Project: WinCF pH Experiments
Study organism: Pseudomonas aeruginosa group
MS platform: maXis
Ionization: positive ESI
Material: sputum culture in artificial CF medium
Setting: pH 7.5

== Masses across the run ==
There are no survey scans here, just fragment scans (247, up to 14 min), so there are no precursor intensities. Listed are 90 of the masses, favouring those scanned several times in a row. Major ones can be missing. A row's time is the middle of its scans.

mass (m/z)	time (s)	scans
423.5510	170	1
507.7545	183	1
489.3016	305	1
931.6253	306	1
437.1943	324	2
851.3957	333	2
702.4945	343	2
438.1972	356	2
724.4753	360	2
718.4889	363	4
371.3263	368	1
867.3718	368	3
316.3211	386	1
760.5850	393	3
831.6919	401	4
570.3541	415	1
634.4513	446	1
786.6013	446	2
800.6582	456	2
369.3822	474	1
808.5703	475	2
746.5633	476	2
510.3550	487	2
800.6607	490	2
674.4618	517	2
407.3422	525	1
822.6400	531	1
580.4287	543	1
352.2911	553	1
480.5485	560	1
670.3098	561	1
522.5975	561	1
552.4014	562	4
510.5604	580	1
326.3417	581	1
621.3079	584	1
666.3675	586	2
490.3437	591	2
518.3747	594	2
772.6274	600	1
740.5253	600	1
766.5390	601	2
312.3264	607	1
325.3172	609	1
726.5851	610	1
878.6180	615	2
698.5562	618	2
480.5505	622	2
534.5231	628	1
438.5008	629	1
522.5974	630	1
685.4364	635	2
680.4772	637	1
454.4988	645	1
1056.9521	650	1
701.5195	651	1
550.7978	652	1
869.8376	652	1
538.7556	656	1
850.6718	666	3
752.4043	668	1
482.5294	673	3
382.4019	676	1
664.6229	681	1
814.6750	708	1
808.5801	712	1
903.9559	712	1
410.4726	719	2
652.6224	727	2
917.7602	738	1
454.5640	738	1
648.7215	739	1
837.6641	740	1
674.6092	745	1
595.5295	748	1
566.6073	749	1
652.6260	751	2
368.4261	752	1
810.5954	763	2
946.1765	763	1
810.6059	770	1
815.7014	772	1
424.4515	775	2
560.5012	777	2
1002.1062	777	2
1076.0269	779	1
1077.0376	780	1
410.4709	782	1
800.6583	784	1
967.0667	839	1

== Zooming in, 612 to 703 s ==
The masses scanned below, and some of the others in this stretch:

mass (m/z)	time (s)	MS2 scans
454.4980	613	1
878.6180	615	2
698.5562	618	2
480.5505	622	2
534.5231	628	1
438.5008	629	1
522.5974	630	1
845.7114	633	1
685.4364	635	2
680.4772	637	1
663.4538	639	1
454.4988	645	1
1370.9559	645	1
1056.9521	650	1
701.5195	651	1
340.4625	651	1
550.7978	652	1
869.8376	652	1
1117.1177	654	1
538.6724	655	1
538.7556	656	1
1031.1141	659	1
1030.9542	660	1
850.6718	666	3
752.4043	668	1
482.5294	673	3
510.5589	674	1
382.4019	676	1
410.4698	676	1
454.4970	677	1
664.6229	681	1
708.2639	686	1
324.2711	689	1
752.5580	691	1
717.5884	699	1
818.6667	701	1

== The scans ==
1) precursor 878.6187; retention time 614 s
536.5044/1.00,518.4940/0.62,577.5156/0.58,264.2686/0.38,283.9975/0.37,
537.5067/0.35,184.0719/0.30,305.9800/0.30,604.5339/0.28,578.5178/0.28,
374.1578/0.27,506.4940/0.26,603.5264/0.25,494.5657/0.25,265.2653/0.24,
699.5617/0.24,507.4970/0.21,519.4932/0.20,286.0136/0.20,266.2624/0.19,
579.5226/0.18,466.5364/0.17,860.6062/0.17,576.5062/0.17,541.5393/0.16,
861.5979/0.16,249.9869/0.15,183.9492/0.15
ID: Precursor loses H2O to 860.6062.

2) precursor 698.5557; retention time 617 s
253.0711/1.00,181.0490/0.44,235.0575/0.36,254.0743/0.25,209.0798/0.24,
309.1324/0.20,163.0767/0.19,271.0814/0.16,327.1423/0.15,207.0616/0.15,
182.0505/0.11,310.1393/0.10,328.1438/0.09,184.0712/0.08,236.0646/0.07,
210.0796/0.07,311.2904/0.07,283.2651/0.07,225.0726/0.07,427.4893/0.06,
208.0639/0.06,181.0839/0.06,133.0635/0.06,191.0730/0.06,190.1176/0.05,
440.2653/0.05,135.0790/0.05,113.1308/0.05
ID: Ion C40H76NO8+, likely [M+NH4]+ of C40H72O8; structure open. A better scan would help confirm this.
Peak formulas, by exact mass:
- 181.0490: C9H9O4+
- 209.0798: C11H13O4+
- 253.0711: C12H13O6+
- 271.0814: C12H15O7+
- 309.1324: C16H21O6+
- 310.1393: C16H22O6+•
- 327.1423: C16H23O7+

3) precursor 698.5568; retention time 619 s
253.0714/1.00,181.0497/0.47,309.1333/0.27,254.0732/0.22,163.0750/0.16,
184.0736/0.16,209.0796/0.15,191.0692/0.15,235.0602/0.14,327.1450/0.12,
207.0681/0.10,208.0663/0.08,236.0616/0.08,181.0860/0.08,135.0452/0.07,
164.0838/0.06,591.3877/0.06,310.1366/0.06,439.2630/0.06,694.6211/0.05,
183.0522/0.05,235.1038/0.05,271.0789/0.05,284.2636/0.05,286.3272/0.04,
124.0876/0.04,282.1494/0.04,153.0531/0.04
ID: Ion C40H76NO8+, likely [M+NH4]+ of C40H72O8; structure open.
Peak formulas, by exact mass:
- 163.0750: C10H11O2+
- 181.0497: C9H9O4+
- 181.0860: C10H13O3+
- 191.0692: C11H11O3+
- 209.0796: C11H13O4+
- 235.0602: C12H11O5+
- 253.0714: C12H13O6+
- 282.1494: C18H20NO2+
- 309.1333: C16H21O6+
- 327.1450: C16H23O7+

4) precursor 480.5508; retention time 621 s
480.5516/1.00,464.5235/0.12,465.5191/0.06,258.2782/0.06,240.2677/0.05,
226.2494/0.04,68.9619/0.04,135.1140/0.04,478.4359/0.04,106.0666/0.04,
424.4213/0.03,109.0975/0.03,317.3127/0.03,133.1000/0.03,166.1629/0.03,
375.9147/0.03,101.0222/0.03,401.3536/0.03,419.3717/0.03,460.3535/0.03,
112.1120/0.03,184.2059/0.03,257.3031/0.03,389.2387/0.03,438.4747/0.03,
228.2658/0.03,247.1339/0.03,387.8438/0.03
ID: Ion formula probably C33H70N+.

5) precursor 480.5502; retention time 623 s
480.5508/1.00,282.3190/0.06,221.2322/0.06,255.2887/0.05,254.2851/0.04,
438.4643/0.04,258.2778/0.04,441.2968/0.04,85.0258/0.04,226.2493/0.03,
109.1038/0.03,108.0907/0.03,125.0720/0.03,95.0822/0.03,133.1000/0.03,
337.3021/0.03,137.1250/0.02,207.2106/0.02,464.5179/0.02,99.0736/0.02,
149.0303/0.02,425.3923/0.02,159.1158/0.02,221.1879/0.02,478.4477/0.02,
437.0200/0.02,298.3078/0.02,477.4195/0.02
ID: Ion formula probably C33H70N+. A better scan would help confirm this.

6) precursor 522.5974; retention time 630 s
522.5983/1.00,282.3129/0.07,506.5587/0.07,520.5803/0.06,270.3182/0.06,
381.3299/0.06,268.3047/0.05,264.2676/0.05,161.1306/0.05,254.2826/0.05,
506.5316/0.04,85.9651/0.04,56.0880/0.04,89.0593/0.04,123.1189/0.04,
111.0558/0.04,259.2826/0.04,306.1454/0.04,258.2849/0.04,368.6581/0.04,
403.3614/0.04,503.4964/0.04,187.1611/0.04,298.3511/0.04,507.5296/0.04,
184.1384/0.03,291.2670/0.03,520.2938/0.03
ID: Ion formula probably C36H76N+.

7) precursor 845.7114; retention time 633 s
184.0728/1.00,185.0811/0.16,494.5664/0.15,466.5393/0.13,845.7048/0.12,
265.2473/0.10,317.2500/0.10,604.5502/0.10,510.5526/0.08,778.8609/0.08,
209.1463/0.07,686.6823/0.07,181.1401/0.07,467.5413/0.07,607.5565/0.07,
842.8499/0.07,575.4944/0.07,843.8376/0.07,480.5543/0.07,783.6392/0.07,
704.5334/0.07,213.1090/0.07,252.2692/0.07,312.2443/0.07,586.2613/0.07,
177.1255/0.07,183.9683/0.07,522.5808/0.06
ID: Probably PC O-40:2, C48H94NO7P, as [M+NH4]+.
Peak formulas, by exact mass:
- 184.0728: C5H15NO4P+
- 185.0811: C9H13O4+
- 252.2692: C17H34N+
- 494.5664: C34H72N+
- 686.6823: C46H88NO2+
- 783.6392: C45H88N2O6P+
- 845.7048: C48H98N2O7P+ precursor

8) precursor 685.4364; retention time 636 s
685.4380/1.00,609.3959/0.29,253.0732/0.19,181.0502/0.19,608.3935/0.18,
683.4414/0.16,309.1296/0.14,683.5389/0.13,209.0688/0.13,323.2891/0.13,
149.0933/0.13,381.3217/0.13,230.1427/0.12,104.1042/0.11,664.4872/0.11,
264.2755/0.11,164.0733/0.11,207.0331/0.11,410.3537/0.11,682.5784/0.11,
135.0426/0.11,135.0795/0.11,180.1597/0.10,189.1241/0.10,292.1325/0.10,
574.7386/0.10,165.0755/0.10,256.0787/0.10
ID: Composition C42H63NaO4P+; not identified further. Another ion of the same compound would help confirm this.

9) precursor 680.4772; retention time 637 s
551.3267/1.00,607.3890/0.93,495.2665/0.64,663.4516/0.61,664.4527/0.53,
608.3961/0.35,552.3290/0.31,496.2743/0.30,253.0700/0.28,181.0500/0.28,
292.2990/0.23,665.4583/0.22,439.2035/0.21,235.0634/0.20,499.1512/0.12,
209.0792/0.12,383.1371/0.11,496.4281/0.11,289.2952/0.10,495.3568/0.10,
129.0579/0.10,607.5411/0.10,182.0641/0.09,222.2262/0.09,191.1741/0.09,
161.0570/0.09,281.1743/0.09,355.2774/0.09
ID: Ion formula probably C42H67NO4P+.
Peak formulas, by exact mass:
- 292.2990: C20H38N+
- 439.2035: C26H32O4P+
- 495.2665: C30H40O4P+ (C12H27N lost)
- 495.3568: C29H52O4P+ (C13H15N lost)
- 496.2743: C30H41O4P+•
- 551.3267: C34H48O4P+ (C8H19N lost)
- 607.3890: C38H56O4P+ (C4H11N lost)
- 608.3961: C38H57O4P+•
- 663.4516: C42H64O4P+ (NH3 lost)

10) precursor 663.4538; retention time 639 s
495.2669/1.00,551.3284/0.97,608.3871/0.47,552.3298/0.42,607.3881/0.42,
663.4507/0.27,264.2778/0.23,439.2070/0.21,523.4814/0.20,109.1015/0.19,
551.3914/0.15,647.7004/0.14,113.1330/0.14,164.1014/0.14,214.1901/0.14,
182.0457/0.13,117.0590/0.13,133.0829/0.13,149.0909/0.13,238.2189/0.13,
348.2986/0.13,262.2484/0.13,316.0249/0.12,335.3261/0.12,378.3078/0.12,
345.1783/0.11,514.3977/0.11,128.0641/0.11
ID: [M+H]+ of C42H63O4P; a weak lead is Tris(2,4-di-tert-butylphenyl)phosphate, CC(C)(C)c1ccc(OP(=O)(Oc2ccc(C(C)(C)C)cc2C(C)(C)C)Oc2ccc(C(C)(C)C)cc2C(C)(C)C)c(C(C)(C)C)c1 or something close to it.

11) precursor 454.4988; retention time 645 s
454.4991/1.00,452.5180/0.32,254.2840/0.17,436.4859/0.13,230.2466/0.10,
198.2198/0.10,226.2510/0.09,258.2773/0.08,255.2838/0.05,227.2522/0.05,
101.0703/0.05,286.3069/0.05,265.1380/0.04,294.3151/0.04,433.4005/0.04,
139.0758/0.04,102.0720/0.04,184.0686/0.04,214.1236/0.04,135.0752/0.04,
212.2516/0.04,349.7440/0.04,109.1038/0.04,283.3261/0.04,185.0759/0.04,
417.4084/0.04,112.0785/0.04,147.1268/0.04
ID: Ion formula probably C30H64NO+.

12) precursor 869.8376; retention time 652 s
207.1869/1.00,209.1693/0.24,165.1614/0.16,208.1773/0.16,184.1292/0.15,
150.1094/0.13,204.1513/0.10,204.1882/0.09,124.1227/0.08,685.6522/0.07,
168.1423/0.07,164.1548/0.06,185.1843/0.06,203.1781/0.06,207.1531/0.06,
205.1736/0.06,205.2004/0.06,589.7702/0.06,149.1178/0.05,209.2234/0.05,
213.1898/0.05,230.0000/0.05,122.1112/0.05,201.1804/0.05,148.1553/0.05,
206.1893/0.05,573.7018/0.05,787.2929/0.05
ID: By mass alone: 149.1178 C7H17O3+, 148.1553 C5H18N5+.

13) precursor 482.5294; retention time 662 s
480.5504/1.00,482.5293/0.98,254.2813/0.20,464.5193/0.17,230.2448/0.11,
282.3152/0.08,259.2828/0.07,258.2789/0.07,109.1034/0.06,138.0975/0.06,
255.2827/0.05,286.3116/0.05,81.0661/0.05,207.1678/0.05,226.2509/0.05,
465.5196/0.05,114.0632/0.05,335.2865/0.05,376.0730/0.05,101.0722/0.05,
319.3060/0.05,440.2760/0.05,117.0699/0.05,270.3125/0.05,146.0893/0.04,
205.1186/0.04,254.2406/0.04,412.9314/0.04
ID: Ion formula probably C32H68NO+. A better scan would help confirm this.

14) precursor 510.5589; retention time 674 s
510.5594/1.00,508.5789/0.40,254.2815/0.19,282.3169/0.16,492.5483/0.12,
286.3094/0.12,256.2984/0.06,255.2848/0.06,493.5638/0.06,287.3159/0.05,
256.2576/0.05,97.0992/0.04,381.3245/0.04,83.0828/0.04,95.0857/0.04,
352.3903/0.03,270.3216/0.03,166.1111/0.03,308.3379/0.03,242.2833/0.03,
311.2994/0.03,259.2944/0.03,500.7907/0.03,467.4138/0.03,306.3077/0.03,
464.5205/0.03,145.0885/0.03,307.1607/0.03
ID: Ion formula probably C34H72NO+. A better scan would help confirm this.

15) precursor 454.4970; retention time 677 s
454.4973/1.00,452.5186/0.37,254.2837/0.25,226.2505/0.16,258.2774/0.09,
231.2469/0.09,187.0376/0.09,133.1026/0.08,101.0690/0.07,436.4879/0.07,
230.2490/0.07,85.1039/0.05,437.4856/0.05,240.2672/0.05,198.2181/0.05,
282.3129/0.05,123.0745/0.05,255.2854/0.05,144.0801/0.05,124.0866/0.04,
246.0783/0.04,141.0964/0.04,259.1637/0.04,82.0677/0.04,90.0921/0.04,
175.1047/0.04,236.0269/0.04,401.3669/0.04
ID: Composition C30H64NO+; not identified further. A better scan would help confirm this.

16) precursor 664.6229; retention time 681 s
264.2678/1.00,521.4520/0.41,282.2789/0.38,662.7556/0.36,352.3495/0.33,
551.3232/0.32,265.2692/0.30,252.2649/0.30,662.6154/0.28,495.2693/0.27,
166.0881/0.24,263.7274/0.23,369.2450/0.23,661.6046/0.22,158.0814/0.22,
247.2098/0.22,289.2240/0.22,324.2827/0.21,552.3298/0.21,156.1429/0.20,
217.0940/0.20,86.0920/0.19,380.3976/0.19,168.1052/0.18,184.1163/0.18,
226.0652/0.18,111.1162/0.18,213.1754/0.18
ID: A weak lead: Cer 42:2;O3, C42H81NO4, [M+H]+. Some main peaks are unassigned, so the spectrum may be mixed.

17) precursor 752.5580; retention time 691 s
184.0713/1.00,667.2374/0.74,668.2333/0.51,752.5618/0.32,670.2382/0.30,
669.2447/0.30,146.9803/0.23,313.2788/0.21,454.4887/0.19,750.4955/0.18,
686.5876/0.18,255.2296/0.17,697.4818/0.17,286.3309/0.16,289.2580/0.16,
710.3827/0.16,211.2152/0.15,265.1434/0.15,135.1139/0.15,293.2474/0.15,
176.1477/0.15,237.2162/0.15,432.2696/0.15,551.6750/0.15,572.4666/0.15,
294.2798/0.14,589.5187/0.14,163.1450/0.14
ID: Ion formula probably C43H79NO7P+.

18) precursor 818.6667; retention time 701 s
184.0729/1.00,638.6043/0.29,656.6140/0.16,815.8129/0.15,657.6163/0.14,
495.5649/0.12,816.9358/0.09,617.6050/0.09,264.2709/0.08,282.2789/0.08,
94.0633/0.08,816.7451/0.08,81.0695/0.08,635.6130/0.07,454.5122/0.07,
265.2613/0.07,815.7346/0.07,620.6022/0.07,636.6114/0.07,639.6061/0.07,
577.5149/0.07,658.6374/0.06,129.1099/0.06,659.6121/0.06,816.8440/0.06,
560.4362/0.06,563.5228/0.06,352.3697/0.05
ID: phosphatidylcholine; PC 38:0; C46H92NO8P; [M+H]+. Only the total of carbons and double bonds is known.
Peak formulas, by exact mass:
- 81.0695: C6H9+
- 184.0729: C5H15NO4P+
- 282.2789: C18H36NO+
- 577.5149: C37H69O4+
- 617.6050: C45H77+
- 635.6130: C45H79O+
- 638.6043: C40H80NO4+ (C6H13O4P lost)
- 657.6163: C44H81O3+

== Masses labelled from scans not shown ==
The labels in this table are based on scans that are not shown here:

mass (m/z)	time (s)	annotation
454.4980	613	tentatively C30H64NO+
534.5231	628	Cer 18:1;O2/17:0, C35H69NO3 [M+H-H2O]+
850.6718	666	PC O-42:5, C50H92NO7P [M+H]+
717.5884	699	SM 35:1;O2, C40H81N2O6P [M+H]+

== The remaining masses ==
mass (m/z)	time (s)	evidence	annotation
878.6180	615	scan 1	unknown
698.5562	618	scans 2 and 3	probably C40H72O8 [M+NH4]+
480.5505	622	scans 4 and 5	tentatively C33H70N+
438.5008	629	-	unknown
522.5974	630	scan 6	tentatively C36H76N+
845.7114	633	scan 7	likely PC O-40:2, C48H94NO7P [M+NH4]+
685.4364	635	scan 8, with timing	probably [M+Na]+ of the molecule that gives 663.4538 (tentatively Tris(2,4-di-tert-butylphenyl)phosphate or an isomer), usually a lab contaminant
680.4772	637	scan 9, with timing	probably [M+NH4]+ of the molecule that gives 663.4538 (tentatively Tris(2,4-di-tert-butylphenyl)phosphate or an isomer), usually a lab contaminant
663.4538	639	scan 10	tentatively Tris(2,4-di-tert-butylphenyl)phosphate or an isomer, C42H63O4P [M+H]+, usually a lab contaminant
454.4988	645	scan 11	tentatively C30H64NO+
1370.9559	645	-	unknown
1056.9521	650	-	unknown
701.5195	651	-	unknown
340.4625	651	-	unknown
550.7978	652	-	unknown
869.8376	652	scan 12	unknown
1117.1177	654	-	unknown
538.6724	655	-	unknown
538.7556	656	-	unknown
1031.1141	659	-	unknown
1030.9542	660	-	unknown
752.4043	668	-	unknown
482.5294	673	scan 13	tentatively C32H68NO+
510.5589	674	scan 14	tentatively C34H72NO+
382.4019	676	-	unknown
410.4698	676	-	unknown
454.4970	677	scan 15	probably C30H64NO+
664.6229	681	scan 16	tentatively Cer 42:2;O3, C42H81NO4 [M+H]+ (the spectrum may be mixed)
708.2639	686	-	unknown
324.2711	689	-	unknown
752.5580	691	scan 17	tentatively C43H79NO7P+
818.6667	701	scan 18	PC 38:0, C46H92NO8P [M+H]+

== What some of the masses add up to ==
- At 639 s, 3 masses probably come from one molecule, tentatively Tris(2,4-di-tert-butylphenyl)phosphate or an isomer (C42H63O4P), usually a lab contaminant: 663.4538 [M+H]+, 685.4364 [M+Na]+ and 680.4772 [M+NH4]+.